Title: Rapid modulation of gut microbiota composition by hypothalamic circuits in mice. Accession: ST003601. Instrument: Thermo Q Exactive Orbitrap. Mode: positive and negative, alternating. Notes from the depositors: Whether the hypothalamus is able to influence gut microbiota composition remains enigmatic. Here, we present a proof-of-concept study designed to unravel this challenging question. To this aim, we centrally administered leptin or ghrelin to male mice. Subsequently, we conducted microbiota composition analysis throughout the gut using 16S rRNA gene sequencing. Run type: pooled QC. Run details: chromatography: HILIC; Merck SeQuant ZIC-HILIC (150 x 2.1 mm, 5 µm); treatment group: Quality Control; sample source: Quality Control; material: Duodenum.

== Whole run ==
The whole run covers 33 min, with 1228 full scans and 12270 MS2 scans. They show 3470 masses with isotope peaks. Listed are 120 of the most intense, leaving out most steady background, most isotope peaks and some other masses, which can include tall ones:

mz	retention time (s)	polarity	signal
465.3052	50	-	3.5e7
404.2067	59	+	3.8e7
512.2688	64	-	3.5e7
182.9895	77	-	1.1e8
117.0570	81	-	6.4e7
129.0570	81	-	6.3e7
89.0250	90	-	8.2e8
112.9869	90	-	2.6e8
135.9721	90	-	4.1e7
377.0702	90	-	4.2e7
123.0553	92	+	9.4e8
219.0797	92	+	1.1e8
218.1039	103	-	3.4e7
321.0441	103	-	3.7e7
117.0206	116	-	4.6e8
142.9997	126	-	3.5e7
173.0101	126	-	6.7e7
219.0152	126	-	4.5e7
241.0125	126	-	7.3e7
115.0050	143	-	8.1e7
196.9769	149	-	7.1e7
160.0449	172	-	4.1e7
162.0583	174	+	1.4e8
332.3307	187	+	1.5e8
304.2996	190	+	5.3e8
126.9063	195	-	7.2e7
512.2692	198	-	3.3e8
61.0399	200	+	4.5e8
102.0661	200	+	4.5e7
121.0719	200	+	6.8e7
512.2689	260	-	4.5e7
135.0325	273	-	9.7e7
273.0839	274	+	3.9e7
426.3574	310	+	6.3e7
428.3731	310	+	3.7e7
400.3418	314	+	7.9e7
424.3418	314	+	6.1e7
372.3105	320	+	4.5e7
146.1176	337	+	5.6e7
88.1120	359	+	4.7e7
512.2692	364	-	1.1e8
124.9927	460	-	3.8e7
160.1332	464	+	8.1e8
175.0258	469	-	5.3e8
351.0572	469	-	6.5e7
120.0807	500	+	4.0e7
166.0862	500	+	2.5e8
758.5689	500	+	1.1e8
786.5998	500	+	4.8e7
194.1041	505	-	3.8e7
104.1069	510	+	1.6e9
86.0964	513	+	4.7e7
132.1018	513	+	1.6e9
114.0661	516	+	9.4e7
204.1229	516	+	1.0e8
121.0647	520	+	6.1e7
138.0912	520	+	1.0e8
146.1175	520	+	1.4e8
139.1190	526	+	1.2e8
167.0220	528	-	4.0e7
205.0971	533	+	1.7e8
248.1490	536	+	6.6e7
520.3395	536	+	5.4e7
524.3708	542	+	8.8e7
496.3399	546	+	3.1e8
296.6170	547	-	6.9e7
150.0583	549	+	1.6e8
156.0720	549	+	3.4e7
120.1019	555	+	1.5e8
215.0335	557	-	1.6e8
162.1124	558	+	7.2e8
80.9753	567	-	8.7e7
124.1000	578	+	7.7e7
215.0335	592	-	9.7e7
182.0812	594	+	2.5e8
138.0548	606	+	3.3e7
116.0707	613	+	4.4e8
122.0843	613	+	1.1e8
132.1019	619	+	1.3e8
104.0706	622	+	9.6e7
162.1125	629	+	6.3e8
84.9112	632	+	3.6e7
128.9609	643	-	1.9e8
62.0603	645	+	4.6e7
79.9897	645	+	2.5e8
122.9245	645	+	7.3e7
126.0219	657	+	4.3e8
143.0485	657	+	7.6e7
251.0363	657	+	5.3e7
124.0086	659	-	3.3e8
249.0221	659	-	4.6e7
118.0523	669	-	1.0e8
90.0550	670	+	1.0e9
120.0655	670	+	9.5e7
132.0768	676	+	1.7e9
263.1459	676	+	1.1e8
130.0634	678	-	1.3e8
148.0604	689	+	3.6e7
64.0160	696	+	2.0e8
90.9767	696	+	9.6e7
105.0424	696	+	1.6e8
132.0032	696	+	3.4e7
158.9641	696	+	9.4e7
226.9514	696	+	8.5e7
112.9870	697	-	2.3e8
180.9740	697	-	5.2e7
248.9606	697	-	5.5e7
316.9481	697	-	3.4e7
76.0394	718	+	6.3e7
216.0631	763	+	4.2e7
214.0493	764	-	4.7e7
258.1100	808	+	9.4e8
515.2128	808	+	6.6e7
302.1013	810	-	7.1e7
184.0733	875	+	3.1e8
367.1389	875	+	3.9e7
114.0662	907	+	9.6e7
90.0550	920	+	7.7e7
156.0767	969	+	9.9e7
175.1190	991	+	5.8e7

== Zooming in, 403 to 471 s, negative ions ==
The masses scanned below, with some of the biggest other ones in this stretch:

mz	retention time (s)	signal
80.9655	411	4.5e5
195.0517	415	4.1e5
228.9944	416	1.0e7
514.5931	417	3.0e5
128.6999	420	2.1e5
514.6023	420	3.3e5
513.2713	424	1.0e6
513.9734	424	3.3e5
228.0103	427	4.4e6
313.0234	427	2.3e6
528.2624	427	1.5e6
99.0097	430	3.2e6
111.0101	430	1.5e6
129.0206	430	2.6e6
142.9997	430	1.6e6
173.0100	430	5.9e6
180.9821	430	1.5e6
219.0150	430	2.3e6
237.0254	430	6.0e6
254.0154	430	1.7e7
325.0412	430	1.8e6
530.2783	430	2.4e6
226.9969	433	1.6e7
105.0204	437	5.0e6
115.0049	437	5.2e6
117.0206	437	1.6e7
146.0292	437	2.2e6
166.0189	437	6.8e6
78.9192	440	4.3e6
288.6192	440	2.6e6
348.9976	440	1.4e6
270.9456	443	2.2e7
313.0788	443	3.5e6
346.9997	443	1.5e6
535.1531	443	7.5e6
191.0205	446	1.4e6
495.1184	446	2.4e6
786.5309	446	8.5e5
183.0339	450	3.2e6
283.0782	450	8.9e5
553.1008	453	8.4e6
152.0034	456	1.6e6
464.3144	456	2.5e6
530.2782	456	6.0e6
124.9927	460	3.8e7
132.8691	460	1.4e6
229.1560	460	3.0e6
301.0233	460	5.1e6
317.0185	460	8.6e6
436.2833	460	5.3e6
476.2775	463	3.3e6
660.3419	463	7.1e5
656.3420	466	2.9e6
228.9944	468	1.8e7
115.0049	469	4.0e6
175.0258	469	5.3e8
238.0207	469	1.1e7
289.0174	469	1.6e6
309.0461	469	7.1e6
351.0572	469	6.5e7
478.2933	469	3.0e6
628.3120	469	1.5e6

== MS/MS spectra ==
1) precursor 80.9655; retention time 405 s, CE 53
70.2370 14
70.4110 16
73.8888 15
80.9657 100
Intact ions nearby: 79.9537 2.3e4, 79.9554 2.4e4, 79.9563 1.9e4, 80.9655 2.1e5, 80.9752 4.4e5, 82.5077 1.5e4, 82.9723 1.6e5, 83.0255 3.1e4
Best ion formula, uncertain: HO3S-. May be an in-source fragment. The spectrum may be mixed.

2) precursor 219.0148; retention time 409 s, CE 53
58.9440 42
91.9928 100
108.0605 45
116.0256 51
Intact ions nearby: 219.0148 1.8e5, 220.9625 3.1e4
Composition C7H7O8-; not identified further. This ion alone may not settle the call. Some main peaks are unassigned, so the spectrum may be mixed.

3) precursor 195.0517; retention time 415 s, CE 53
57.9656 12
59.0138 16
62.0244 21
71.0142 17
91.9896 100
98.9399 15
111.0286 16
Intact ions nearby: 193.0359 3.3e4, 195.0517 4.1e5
Fragments with one fitting formula: 71.0142 C3H3O2-, 59.0138 C2H3O2-. No formula scored well. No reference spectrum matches.

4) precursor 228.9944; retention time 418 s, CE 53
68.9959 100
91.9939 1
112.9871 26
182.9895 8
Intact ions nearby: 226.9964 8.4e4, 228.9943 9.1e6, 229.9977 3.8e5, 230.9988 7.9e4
Best ion formula, uncertain: C4H3F6O4-.
Fragment ions: 68.9959: CF3- (loss of C3H3F3O4) | 182.9895: C3HF6O2- (loss of CH2O2)

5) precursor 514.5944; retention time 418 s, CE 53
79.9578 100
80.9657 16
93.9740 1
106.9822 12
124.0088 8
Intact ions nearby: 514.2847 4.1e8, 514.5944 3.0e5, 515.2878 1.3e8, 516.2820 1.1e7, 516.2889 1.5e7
Reads as inorganic or metal-containing ion. The spectrum may be mixed.

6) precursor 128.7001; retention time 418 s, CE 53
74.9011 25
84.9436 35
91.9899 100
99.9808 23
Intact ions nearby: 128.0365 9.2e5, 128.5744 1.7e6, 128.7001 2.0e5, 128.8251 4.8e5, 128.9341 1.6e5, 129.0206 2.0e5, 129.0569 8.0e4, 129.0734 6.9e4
Reads as inorganic or metal-containing ion. The spectrum may be mixed.

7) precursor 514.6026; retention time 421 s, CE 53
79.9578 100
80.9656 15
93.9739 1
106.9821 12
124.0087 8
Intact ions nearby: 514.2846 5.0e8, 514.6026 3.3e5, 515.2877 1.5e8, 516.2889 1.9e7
Reads as inorganic or metal-containing ion. The spectrum may be mixed.

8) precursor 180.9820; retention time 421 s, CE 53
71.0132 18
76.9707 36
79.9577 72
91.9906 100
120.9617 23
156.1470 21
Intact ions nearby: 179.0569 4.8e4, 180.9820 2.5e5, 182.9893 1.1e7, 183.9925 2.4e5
Reads as inorganic or metal-containing ion.

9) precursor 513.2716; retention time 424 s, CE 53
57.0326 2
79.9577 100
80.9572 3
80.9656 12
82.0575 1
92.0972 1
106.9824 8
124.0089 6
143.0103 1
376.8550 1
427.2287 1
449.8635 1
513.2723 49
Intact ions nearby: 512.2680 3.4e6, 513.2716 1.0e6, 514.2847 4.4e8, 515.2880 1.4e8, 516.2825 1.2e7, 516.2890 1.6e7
Likely formula C26H43NO7S ([M-H]-, ion C26H42NO7S-). Likely class: Steroids and steroid derivatives. What was isolated is the M+1 isotope of that ion.

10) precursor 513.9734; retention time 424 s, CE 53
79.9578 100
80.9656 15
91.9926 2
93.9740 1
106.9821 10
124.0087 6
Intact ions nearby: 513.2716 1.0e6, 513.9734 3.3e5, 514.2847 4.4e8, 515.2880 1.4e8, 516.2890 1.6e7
Reads as inorganic or metal-containing ion. The spectrum may be mixed.

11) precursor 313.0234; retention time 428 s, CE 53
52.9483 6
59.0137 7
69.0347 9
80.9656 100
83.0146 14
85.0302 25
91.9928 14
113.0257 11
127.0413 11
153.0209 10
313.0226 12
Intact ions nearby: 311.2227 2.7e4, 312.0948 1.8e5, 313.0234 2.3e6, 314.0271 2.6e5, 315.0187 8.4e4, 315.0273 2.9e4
Fragments with one fitting formula: 69.0347 C4H5O-, 59.0137 C2H3O2-. Tentative formulas, best first: C9H13O10S-, score 0.29. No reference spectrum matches.

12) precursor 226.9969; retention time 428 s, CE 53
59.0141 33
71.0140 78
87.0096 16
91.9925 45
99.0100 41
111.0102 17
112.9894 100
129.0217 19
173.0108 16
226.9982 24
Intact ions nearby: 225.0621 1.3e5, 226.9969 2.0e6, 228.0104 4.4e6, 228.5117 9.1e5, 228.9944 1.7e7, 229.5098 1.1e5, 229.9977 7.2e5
Likely magnesium adduct ion: MgC8H8O4Cl-.

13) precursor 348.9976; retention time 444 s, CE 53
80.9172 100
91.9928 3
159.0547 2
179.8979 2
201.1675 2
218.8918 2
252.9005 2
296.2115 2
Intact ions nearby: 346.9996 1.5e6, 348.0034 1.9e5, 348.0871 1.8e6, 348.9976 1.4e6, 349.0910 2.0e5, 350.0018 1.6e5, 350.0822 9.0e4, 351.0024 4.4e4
Reads as inorganic or metal-containing ion.

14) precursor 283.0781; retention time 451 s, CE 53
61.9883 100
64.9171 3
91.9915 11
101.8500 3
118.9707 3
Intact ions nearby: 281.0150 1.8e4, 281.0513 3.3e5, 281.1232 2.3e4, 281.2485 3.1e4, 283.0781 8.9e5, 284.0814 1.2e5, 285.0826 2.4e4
Tentative formulas, best first: C8H15N2O9-, score 0.26. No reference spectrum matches.

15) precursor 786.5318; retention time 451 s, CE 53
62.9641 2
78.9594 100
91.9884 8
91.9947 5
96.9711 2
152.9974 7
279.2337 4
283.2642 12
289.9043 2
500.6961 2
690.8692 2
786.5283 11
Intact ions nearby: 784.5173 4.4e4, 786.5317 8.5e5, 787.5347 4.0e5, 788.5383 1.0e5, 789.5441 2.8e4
No formula scored well. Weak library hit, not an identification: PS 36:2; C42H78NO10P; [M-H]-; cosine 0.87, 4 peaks.

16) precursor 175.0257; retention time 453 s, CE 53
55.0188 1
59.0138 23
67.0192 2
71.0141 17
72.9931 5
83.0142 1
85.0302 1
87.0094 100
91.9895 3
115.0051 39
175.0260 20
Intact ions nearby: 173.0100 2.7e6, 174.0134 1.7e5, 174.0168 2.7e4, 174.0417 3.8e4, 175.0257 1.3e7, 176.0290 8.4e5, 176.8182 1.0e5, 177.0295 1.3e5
Composition C6H7O6-; not identified further.
Fragment ions: 59.0138: C2H3O2- (loss of C4H4O4) | 71.0141: C3H3O2- (loss of C3H4O4) | 72.9931: C2HO3- (loss of C4H6O3) | 87.0094: C3H3O3- (loss of C3H4O3) | 175.0260: C6H7O6- precursor

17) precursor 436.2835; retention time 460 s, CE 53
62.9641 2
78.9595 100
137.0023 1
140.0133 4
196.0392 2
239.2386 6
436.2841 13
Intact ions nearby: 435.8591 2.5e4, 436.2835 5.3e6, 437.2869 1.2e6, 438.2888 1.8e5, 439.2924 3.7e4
Likely formula C21H44NO6P ([M-H]-, ion C21H43NO6P-).
Fragment ions: 78.9595: O3P- | 239.2386: C16H31O- (loss of C5H12NO5P) | 436.2841: C21H43NO6P- precursor

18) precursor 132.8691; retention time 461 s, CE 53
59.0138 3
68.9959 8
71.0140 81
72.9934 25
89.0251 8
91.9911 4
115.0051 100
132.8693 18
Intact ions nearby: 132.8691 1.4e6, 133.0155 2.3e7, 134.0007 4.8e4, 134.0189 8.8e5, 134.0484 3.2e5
No formula scored well. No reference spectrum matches. The spectrum may be mixed.

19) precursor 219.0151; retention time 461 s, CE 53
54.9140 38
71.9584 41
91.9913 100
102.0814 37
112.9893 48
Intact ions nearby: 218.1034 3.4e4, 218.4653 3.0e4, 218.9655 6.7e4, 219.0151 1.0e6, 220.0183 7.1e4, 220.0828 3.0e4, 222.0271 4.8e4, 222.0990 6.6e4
Best ion formula, uncertain: C7H7O8-. This scan alone may not settle the call.

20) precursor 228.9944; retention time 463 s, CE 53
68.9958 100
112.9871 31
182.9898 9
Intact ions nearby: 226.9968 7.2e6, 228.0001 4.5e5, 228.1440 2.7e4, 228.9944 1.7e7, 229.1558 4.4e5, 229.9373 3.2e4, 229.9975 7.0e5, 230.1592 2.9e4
Best ion formula, uncertain: C4H3F6O4-.
Fragment ions: 68.9958: CF3- (loss of C3H3F3O4) | 182.9898: C3HF6O2- (loss of CH2O2)

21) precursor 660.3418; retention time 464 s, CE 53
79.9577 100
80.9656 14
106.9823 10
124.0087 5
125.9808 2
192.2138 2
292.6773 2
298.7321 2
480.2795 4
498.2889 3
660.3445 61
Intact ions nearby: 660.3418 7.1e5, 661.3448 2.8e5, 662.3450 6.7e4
Likely formula C32H55NO11S ([M-H]-, ion C32H54NO11S-).
Structure candidates for C32H55NO11S [M-H]-, most likely first: 13% CC(CCC(=O)NCCS(=O)(=O)O)C1CCC2C3C(O)CC4CC(OC5OC(CO)C(O)C(O)C5O)CCC4(C)C3CCC12C (in silico) | 5% CC(CCC(=O)NCCS(=O)(=O)O)C1CCC2C3CCC4CC(OC5OC(CO)C(O)C(O)C5O)CCC4(C)C3CC(O)C12C (in silico) | 82% not listed
Fragment ions: 80.9656: HO3S- | 660.3445: C32H54NO11S- precursor

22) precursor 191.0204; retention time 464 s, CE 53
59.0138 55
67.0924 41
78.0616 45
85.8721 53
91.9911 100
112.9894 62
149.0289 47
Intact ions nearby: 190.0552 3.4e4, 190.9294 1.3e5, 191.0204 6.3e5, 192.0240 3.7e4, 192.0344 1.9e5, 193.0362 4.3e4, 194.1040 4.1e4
Best ion formula, uncertain: C6H7O7-. This scan alone may not settle the call.

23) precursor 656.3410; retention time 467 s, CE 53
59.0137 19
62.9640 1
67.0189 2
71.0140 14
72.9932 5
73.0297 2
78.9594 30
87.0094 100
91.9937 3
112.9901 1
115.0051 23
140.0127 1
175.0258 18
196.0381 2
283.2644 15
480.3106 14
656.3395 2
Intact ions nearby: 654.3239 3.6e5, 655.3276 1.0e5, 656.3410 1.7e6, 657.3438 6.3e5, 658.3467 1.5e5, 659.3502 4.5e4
Neutral losses: C6H8O6 to 480.3106. Fragments with one fitting formula: 71.0140 C3H3O2-, 59.0137 C2H3O2-. No formula scored well. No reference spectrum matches.

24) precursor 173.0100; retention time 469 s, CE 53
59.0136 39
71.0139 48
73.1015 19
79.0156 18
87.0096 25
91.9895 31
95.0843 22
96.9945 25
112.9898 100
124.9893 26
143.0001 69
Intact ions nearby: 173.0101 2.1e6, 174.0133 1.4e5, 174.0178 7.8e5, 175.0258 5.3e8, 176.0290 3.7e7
Neutral losses: CH2O to 143.0001, C2H4O2 to 112.9898, C3H2O3 to 87.0096. Fragments with one fitting formula: 71.0139 C3H3O2-, 59.0136 C2H3O2-. No formula scored well. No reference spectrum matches.

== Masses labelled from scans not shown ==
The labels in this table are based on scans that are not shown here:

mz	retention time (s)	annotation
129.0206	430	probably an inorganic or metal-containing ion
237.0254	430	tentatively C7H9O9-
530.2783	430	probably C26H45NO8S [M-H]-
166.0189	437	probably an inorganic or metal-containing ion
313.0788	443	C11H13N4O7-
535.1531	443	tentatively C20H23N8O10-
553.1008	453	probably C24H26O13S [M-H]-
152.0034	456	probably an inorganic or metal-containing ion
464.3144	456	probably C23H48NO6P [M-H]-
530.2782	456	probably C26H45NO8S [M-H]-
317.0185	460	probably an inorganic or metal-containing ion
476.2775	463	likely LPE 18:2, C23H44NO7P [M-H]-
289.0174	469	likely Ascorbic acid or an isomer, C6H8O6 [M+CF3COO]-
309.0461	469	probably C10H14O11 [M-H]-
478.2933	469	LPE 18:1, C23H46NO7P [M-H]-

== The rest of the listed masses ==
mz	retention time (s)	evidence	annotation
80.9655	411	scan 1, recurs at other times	tentatively HO3S- (the spectrum may be mixed) (perhaps background, or a peak's tail)
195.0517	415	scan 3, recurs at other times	unassigned (perhaps background, or a peak's tail)
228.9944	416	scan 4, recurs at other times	tentatively C4H3F6O4- (perhaps background, or a peak's tail)
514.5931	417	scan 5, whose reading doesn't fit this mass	unassigned
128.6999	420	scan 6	probably an inorganic or metal-containing ion
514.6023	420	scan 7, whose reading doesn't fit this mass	unassigned
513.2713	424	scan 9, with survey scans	probably an isotope peak of 512.2681
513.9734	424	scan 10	probably an inorganic or metal-containing ion
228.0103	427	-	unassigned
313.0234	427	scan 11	unassigned
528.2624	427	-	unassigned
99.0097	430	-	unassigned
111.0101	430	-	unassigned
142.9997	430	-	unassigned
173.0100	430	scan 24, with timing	probably [M-H-H2O]- of the molecule that gives 237.0254 (tentatively C6H8O7)
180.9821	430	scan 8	probably an inorganic or metal-containing ion
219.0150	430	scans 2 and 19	probably C7H7O8- (the spectrum may be mixed)
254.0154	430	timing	probably [M+NO3]- of the molecule that gives 237.0254 (tentatively C6H8O7)
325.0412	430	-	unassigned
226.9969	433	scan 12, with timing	probably [M+Cl]- of the molecule that gives 237.0254 (tentatively C6H8O7)
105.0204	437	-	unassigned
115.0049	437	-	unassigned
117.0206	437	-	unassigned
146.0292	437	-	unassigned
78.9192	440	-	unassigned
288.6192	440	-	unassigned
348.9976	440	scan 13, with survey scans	probably an isotope peak of 346.9997
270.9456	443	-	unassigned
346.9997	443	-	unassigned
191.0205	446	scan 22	tentatively C6H7O7-
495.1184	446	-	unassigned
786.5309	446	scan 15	unassigned
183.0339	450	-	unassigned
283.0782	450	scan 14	unassigned
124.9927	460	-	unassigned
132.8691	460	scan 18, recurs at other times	unassigned (perhaps background, or a peak's tail)
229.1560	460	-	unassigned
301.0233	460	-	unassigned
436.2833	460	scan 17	probably C21H44NO6P [M-H]-
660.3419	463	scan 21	probably C32H55NO11S [M-H]-
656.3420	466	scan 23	unassigned
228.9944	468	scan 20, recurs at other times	tentatively C4H3F6O4- (perhaps background, or a peak's tail)
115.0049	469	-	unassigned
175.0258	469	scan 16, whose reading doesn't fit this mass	unassigned
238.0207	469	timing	probably [M+NO3]- of the molecule that gives 289.0174 (likely Ascorbic acid or an isomer)
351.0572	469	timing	probably [2M-H]- of the molecule that gives 289.0174 (likely Ascorbic acid or an isomer)
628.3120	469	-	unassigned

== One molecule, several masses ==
- At 430 s, 4 masses probably come from one molecule, C6H8O7: 237.0254 [M+HCOO]-, 226.9969 [M+Cl]-, 254.0154 [M+NO3]- and 173.0100 [M-H-H2O]-.
- At 469 s, 3 masses probably come from one molecule, likely Ascorbic acid or an isomer (C6H8O6): 289.0174 [M+CF3COO]-, 238.0207 [M+NO3]- and 351.0572 [2M-H]-.